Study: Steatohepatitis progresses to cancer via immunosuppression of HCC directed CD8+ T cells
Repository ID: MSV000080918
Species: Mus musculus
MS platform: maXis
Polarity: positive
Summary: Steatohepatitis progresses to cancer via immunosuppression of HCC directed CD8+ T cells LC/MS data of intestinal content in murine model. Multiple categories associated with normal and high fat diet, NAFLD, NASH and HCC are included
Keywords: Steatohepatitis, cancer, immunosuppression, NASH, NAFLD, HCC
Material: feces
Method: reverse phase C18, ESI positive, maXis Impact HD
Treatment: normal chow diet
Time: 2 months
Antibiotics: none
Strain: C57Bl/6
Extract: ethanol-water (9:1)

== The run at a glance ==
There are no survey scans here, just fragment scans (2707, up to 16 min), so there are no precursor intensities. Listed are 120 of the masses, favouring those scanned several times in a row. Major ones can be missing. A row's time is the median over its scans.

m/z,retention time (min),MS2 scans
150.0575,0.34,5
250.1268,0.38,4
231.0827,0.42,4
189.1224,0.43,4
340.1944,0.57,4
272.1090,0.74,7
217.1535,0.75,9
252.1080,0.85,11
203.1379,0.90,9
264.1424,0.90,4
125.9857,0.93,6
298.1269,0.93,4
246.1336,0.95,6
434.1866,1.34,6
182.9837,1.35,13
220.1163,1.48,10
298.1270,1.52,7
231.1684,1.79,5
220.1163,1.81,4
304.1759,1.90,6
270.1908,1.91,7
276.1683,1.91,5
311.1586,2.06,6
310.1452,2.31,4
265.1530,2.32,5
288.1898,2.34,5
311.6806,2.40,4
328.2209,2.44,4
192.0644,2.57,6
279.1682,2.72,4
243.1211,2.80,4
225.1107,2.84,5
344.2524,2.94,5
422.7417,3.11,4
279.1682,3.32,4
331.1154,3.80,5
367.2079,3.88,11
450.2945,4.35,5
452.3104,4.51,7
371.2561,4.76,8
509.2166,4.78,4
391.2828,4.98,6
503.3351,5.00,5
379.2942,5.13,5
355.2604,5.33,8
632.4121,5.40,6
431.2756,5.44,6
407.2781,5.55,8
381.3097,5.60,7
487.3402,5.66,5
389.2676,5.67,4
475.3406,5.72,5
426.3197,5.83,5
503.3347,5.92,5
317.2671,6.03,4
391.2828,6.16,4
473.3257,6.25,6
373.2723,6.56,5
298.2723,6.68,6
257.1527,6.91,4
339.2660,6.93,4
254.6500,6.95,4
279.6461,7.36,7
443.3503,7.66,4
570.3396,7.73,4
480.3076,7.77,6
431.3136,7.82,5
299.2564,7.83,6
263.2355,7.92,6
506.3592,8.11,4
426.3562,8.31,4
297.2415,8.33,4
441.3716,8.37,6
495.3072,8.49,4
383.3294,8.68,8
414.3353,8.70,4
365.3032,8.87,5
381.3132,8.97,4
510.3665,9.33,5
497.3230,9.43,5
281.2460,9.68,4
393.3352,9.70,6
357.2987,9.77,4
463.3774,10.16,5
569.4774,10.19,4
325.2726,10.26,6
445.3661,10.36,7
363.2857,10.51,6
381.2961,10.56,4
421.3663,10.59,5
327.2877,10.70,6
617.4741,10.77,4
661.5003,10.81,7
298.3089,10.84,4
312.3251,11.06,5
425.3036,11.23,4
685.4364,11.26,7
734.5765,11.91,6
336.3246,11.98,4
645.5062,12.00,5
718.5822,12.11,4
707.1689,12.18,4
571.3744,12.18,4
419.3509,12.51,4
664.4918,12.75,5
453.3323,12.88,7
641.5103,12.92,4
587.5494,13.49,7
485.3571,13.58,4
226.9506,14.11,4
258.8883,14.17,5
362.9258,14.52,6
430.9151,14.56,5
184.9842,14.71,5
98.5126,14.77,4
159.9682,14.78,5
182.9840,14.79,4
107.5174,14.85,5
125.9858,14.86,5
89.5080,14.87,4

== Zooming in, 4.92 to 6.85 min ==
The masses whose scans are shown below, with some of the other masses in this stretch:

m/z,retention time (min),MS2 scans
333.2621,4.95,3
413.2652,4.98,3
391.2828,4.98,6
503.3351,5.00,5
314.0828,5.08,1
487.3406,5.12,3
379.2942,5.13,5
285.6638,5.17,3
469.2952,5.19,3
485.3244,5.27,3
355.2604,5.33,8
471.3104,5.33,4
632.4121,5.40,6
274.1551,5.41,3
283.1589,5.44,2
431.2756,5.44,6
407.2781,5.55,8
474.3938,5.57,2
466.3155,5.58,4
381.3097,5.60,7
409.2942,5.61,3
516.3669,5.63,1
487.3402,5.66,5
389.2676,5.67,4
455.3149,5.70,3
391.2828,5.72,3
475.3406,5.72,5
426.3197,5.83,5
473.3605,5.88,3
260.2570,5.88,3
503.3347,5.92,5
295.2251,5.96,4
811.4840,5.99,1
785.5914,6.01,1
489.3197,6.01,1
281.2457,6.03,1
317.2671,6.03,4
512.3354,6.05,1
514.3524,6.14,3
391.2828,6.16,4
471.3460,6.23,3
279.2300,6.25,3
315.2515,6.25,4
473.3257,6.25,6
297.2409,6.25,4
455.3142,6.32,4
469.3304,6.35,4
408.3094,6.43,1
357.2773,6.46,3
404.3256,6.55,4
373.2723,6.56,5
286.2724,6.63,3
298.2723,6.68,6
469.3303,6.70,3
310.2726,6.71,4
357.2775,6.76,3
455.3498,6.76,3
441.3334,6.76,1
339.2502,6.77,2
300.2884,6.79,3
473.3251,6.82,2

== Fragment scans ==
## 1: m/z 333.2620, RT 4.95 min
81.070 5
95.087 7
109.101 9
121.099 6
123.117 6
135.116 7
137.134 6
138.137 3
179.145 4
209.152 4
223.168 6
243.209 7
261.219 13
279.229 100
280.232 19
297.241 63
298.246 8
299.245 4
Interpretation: Ion C18H37O5+, likely [M+H]+ of C18H36O5; structure open. Likely class: Fatty Acyls.
Peaks: m/z 81.070 C6H9+; m/z 109.101 C8H13+; m/z 123.117 C9H15+; m/z 135.116 C10H15+; m/z 243.209 C18H27+; m/z 261.219 C18H29O+; m/z 279.229 C18H31O2+ (loss of 3 H2O); m/z 297.241 C18H33O3+ (loss of 2 H2O)

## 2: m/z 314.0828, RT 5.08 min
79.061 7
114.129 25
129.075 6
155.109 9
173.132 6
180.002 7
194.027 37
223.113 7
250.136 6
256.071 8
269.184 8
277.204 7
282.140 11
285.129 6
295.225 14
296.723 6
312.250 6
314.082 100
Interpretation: Unassigned.

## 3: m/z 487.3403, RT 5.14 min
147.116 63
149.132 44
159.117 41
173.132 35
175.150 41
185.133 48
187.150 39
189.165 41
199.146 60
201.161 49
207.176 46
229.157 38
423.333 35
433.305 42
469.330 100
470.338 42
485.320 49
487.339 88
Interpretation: Ion formula C30H47O5+; adduct and structure open.
Peaks: m/z 147.116 C11H15+; m/z 149.132 C11H17+; m/z 159.117 C12H15+; m/z 173.132 C13H17+; m/z 185.133 C14H17+; m/z 199.146 C15H19+; m/z 201.161 C15H21+; m/z 229.157 C16H21O+; m/z 433.305 C30H41O2+ (loss of 3 H2O); m/z 469.330 C30H45O4+ (loss of H2O); m/z 487.339 C30H47O5+ precursor
Chance of each structure for C30H46O5 [M+H]+: 8% CC1(C)CC2C3=CCC4C5(C)CCC(O)C(C)(C)C5C(O)CC4(C)C3(C)CC(O)C23CC1OC3=O; 8% Quillaic acid, CC1(C)CCC2(C(=O)O)C(O)CC3(C)C(=CCC4C5(C)CCC(O)C(C)(C=O)C5CCC43C)C2C1; 84% other

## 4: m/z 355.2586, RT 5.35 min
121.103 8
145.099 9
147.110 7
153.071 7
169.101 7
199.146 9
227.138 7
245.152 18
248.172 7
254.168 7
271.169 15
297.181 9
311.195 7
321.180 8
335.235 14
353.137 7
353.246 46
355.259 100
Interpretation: Ion formula C24H35O2+; adduct and structure open. This scan alone may not settle the call.

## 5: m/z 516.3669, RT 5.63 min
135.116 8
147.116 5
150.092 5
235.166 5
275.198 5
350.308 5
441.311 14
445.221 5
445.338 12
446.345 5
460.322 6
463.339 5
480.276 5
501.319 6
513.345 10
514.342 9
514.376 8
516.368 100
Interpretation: Ion formula probably C31H50NO5+. This ion alone may not settle the call.

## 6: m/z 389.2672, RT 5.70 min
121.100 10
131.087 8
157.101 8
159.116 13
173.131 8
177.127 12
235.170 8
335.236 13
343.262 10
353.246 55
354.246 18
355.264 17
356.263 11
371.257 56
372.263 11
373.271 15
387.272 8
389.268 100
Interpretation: Ion formula C24H37O4+; adduct and structure open. Likely class: Steroids and steroid derivatives. Possibly formed in the source.
Peaks: m/z 121.100 C9H13+; m/z 131.087 C10H11+; m/z 157.101 C12H13+; m/z 159.116 C12H15+; m/z 173.131 C13H17+; m/z 177.127 C12H17O+; m/z 235.170 C15H23O2+; m/z 335.236 C24H31O+ (loss of 3 H2O); m/z 343.262 C23H35O2+ (loss of CH2O2); m/z 353.246 C24H33O2+ (loss of 2 H2O); m/z 371.257 C24H35O3+ (loss of H2O); m/z 389.268 C24H37O4+ precursor

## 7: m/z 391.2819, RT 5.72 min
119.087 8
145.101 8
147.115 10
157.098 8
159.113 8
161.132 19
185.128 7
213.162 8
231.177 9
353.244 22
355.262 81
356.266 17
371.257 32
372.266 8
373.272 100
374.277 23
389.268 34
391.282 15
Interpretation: Ion formula C24H39O4+; adduct and structure open.
Peaks: m/z 145.101 C11H13+; m/z 161.132 C12H17+; m/z 213.162 C16H21+; m/z 355.262 C24H35O2+ (loss of 2 H2O); m/z 373.272 C24H37O3+ (loss of H2O); m/z 391.282 C24H39O4+ precursor

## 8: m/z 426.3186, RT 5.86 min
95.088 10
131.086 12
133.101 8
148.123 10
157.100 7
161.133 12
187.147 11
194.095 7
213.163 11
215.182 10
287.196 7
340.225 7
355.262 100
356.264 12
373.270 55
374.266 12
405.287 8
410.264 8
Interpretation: Ion formula C24H44NO5+; adduct and structure open.
Peaks: m/z 131.086 C10H11+; m/z 133.101 C10H13+; m/z 157.100 C12H13+; m/z 161.133 C12H17+; m/z 187.147 C14H19+; m/z 194.095 C14H12N+; m/z 213.163 C16H21+; m/z 355.262 C24H35O2+; m/z 373.270 C24H37O3+ (loss of 2 H2O + NH3); m/z 374.266 C23H36NO3+

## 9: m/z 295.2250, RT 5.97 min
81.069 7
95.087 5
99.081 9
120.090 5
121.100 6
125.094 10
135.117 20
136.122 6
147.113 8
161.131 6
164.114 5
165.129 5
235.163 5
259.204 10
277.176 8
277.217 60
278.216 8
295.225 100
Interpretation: Ion formula C18H31O3+; adduct and structure open.
Peaks: m/z 81.069 C6H9+; m/z 99.081 C6H11O+; m/z 121.100 C9H13+; m/z 135.117 C10H15+; m/z 161.131 C12H17+; m/z 259.204 C18H27O+ (loss of 2 H2O); m/z 277.217 C18H29O2+ (loss of H2O); m/z 295.225 C18H31O3+ precursor

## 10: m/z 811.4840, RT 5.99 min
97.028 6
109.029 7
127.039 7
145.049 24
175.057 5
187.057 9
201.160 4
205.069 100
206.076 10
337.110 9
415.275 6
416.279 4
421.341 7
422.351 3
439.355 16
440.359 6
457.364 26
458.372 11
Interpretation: Ion C43H71O14+, likely [M+H]+ of C43H70O14; structure open.
Peaks: m/z 97.028 C5H5O2+; m/z 109.029 C6H5O2+; m/z 127.039 C6H7O3+; m/z 145.049 C6H9O4+; m/z 205.069 C8H13O6+; m/z 337.110 C13H21O10+; m/z 421.341 C30H45O+; m/z 439.355 C30H47O2+; m/z 457.364 C30H49O3+

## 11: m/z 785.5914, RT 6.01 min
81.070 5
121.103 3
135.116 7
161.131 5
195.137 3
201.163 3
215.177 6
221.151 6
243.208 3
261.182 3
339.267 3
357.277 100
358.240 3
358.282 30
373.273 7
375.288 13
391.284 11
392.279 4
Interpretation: Ion formula C48H81O8+; adduct and structure open.
Peaks: m/z 81.070 C6H9+; m/z 135.116 C10H15+; m/z 161.131 C12H17+; m/z 215.177 C16H23+; m/z 221.151 C14H21O2+; m/z 357.277 C24H37O2+; m/z 373.273 C24H37O3+; m/z 375.288 C24H39O3+; m/z 391.284 C24H39O4+

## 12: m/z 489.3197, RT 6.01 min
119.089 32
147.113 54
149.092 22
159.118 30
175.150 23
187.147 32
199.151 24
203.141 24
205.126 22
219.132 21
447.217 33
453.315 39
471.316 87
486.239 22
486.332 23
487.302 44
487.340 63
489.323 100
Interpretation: Ion formula probably C29H45O6+. Some main peaks are unassigned, so the spectrum may be mixed.

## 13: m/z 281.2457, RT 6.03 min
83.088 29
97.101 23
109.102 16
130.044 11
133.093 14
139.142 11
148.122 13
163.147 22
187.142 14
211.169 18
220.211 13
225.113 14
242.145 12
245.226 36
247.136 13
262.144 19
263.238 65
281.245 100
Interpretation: Ion formula C18H33O2+; adduct and structure open.

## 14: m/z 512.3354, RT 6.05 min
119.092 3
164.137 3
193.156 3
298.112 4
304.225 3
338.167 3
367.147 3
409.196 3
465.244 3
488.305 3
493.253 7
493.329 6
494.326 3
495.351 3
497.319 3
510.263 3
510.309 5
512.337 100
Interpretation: Ion formula probably C24H51NO8P+. This scan alone may not settle the call.

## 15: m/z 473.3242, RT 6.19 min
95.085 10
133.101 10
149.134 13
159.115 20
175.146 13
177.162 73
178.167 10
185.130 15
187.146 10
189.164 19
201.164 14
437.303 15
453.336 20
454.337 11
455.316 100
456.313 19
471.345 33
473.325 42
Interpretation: Ion formula C29H45O5+; adduct and structure open.
Peaks: m/z 95.085 C7H11+; m/z 133.101 C10H13+; m/z 159.115 C12H15+; m/z 175.146 C13H19+; m/z 177.162 C13H21+; m/z 187.146 C14H19+; m/z 189.164 C14H21+; m/z 201.164 C15H21+; m/z 437.303 C29H41O3+ (loss of 2 H2O); m/z 455.316 C29H43O4+ (loss of H2O); m/z 473.325 C29H45O5+ precursor

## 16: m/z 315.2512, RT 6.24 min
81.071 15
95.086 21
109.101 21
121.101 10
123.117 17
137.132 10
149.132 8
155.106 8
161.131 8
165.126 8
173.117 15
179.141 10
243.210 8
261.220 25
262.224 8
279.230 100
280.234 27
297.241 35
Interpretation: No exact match. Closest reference: FA 18:2;O ([M+H]+ 297.2424), shifted by +18.0106 (+H2O). (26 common, 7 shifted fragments) That gives C18H35O4+. The formula is firmer than the structure.
Peaks: m/z 81.071 C6H9+; m/z 95.086 C7H11+; m/z 109.101 C8H13+; m/z 121.101 C9H13+; m/z 123.117 C9H15+; m/z 137.132 C10H17+; m/z 149.132 C11H17+; m/z 161.131 C12H17+; m/z 165.126 C11H17O+; m/z 243.210 C18H27+; m/z 261.220 C18H29O+ (loss of 3 H2O); m/z 279.230 C18H31O2+ (loss of 2 H2O); m/z 297.241 C18H33O3+ (loss of H2O)

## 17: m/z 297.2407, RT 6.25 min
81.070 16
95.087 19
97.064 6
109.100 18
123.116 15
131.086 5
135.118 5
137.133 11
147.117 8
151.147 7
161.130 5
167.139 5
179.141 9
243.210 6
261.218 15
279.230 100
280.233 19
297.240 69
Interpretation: Ion formula C18H33O3+; adduct and structure open.
Peaks: m/z 81.070 C6H9+; m/z 97.064 C6H9O+; m/z 109.100 C8H13+; m/z 123.116 C9H15+; m/z 131.086 C10H11+; m/z 135.118 C10H15+; m/z 137.133 C10H17+; m/z 147.117 C11H15+; m/z 151.147 C11H19+; m/z 179.141 C12H19O+; m/z 243.210 C18H27+ (loss of 3 H2O); m/z 279.230 C18H31O2+ (loss of H2O); m/z 297.240 C18H33O3+ precursor

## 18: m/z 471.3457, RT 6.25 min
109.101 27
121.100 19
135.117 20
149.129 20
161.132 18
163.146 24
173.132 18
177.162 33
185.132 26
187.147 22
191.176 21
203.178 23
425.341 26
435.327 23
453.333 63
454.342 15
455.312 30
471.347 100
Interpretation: Ion formula C30H47O4+; adduct and structure open.
Peaks: m/z 109.101 C8H13+; m/z 121.100 C9H13+; m/z 135.117 C10H15+; m/z 161.132 C12H17+; m/z 173.132 C13H17+; m/z 177.162 C13H21+; m/z 185.132 C14H17+; m/z 187.147 C14H19+; m/z 203.178 C15H23+; m/z 425.341 C29H45O2+ (loss of CH2O2); m/z 435.327 C30H43O2+ (loss of 2 H2O); m/z 453.333 C30H45O3+ (loss of H2O); m/z 455.312 C29H43O4+ (loss of CH4); m/z 471.347 C30H47O4+ precursor

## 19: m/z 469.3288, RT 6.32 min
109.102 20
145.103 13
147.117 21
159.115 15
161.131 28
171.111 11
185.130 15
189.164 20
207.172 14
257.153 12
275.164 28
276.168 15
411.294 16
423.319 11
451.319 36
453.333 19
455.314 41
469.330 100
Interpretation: Ion formula C30H45O4+; adduct and structure open.
Peaks: m/z 109.102 C8H13+; m/z 147.117 C11H15+; m/z 159.115 C12H15+; m/z 161.131 C12H17+; m/z 189.164 C14H21+; m/z 207.172 C14H23O+; m/z 257.153 C17H21O2+; m/z 275.164 C17H23O3+; m/z 451.319 C30H43O3+ (loss of H2O); m/z 455.314 C29H43O4+ (loss of CH2); m/z 469.330 C30H45O4+ precursor

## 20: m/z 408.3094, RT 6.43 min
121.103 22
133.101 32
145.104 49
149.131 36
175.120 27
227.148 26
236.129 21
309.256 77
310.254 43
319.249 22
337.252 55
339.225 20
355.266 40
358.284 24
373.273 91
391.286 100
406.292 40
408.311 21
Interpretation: Ion formula C24H42NO4+; adduct and structure open.
Peaks: m/z 133.101 C10H13+; m/z 149.131 C11H17+; m/z 236.129 C13H18NO3+; m/z 309.256 C23H33+; m/z 310.254 C22H32N+; m/z 337.252 C24H33O+; m/z 373.273 C24H37O3+ (loss of H2O + NH3); m/z 391.286 C24H39O4+ (loss of NH3); m/z 408.311 C24H42NO4+ precursor

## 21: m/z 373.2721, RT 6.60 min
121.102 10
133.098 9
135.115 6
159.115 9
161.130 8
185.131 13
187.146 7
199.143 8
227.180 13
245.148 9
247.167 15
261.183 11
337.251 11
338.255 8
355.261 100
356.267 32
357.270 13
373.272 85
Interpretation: Ion formula C24H37O3+; adduct and structure open.
Peaks: m/z 121.102 C9H13+; m/z 135.115 C10H15+; m/z 185.131 C14H17+; m/z 187.146 C14H19+; m/z 227.180 C17H23+; m/z 247.167 C16H23O2+; m/z 261.183 C17H25O2+; m/z 337.251 C24H33O+ (loss of 2 H2O); m/z 355.261 C24H35O2+ (loss of H2O); m/z 373.272 C24H37O3+ precursor

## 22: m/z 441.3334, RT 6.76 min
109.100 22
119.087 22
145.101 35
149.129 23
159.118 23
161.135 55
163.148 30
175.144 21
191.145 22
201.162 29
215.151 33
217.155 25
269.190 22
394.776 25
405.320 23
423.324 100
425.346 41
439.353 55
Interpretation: Ion formula probably C29H45O3+. Some main peaks are unassigned, so the spectrum may be mixed.

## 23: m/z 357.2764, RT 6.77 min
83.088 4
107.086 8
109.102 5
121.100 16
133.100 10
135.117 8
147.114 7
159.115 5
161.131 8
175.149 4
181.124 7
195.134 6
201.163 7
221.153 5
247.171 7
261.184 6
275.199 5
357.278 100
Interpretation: Ion formula C24H37O2+; adduct and structure open.
Peaks: m/z 107.086 C8H11+; m/z 109.102 C8H13+; m/z 121.100 C9H13+; m/z 133.100 C10H13+; m/z 135.117 C10H15+; m/z 159.115 C12H15+; m/z 161.131 C12H17+; m/z 201.163 C15H21+; m/z 221.153 C14H21O2+; m/z 261.184 C17H25O2+ (loss of C7H12); m/z 275.199 C18H27O2+ (loss of C6H10); m/z 357.278 C24H37O2+ precursor

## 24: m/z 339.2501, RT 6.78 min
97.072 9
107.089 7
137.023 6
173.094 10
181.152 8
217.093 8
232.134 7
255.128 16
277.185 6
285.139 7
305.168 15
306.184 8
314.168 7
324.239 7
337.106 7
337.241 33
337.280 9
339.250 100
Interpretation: Ion formula probably C20H35O4+. This scan alone may not settle the call.

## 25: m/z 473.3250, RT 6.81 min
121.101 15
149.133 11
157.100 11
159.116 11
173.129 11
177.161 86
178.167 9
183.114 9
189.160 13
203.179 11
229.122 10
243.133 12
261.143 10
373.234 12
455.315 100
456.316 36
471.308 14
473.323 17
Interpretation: Ion C29H45O5+, likely [M+H]+ of C29H44O5; structure open.
Peaks: m/z 121.101 C9H13+; m/z 149.133 C11H17+; m/z 157.100 C12H13+; m/z 159.116 C12H15+; m/z 203.179 C15H23+; m/z 229.122 C15H17O2+; m/z 373.234 C23H33O4+; m/z 455.315 C29H43O4+ (loss of H2O); m/z 473.323 C29H45O5+ precursor

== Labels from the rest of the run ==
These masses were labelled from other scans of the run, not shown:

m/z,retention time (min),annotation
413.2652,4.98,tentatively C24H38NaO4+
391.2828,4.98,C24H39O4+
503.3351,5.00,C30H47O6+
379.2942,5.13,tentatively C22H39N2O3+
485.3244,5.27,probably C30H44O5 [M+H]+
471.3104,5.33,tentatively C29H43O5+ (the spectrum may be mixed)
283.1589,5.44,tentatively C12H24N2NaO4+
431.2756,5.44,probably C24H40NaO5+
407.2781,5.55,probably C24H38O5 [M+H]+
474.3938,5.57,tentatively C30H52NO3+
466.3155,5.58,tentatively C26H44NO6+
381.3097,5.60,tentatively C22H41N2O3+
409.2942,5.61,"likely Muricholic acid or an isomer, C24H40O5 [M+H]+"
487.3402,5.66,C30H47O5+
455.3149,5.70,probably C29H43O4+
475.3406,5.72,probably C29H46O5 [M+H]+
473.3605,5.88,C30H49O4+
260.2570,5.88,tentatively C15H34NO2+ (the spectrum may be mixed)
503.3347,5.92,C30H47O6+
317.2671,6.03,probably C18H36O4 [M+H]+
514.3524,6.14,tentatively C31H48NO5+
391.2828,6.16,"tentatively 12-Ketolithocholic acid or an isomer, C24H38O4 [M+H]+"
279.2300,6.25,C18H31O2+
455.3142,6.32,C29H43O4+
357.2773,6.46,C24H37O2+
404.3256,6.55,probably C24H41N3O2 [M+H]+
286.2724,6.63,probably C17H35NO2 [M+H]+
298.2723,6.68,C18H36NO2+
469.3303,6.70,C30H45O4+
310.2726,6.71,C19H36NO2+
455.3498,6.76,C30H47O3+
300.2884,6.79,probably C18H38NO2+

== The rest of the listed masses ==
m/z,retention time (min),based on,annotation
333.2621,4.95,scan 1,probably C18H36O5 [M+H]+
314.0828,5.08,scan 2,unlabelled
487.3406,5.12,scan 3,C30H47O5+
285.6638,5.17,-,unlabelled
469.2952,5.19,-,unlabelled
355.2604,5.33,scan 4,probably C24H35O2+
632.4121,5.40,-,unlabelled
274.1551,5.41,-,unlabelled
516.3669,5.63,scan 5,tentatively C31H50NO5+
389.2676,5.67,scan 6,C24H37O4+
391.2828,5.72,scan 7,C24H39O4+
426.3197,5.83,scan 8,C24H44NO5+
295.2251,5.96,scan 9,C18H31O3+
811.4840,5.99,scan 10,probably C43H70O14 [M+H]+
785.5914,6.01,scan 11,C48H81O8+
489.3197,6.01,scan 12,tentatively C29H45O6+ (the spectrum may be mixed)
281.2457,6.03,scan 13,probably C18H33O2+
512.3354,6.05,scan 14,tentatively C24H51NO8P+
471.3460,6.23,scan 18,C30H47O4+
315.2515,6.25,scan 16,C18H35O4+
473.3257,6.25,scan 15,C29H45O5+
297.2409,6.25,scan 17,C18H33O3+
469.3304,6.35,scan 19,C30H45O4+
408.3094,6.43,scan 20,C24H42NO4+
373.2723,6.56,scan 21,C24H37O3+
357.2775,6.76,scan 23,C24H37O2+
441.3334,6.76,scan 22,tentatively C29H45O3+ (the spectrum may be mixed)
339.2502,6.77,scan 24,tentatively C20H35O4+
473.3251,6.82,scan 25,probably C29H44O5 [M+H]+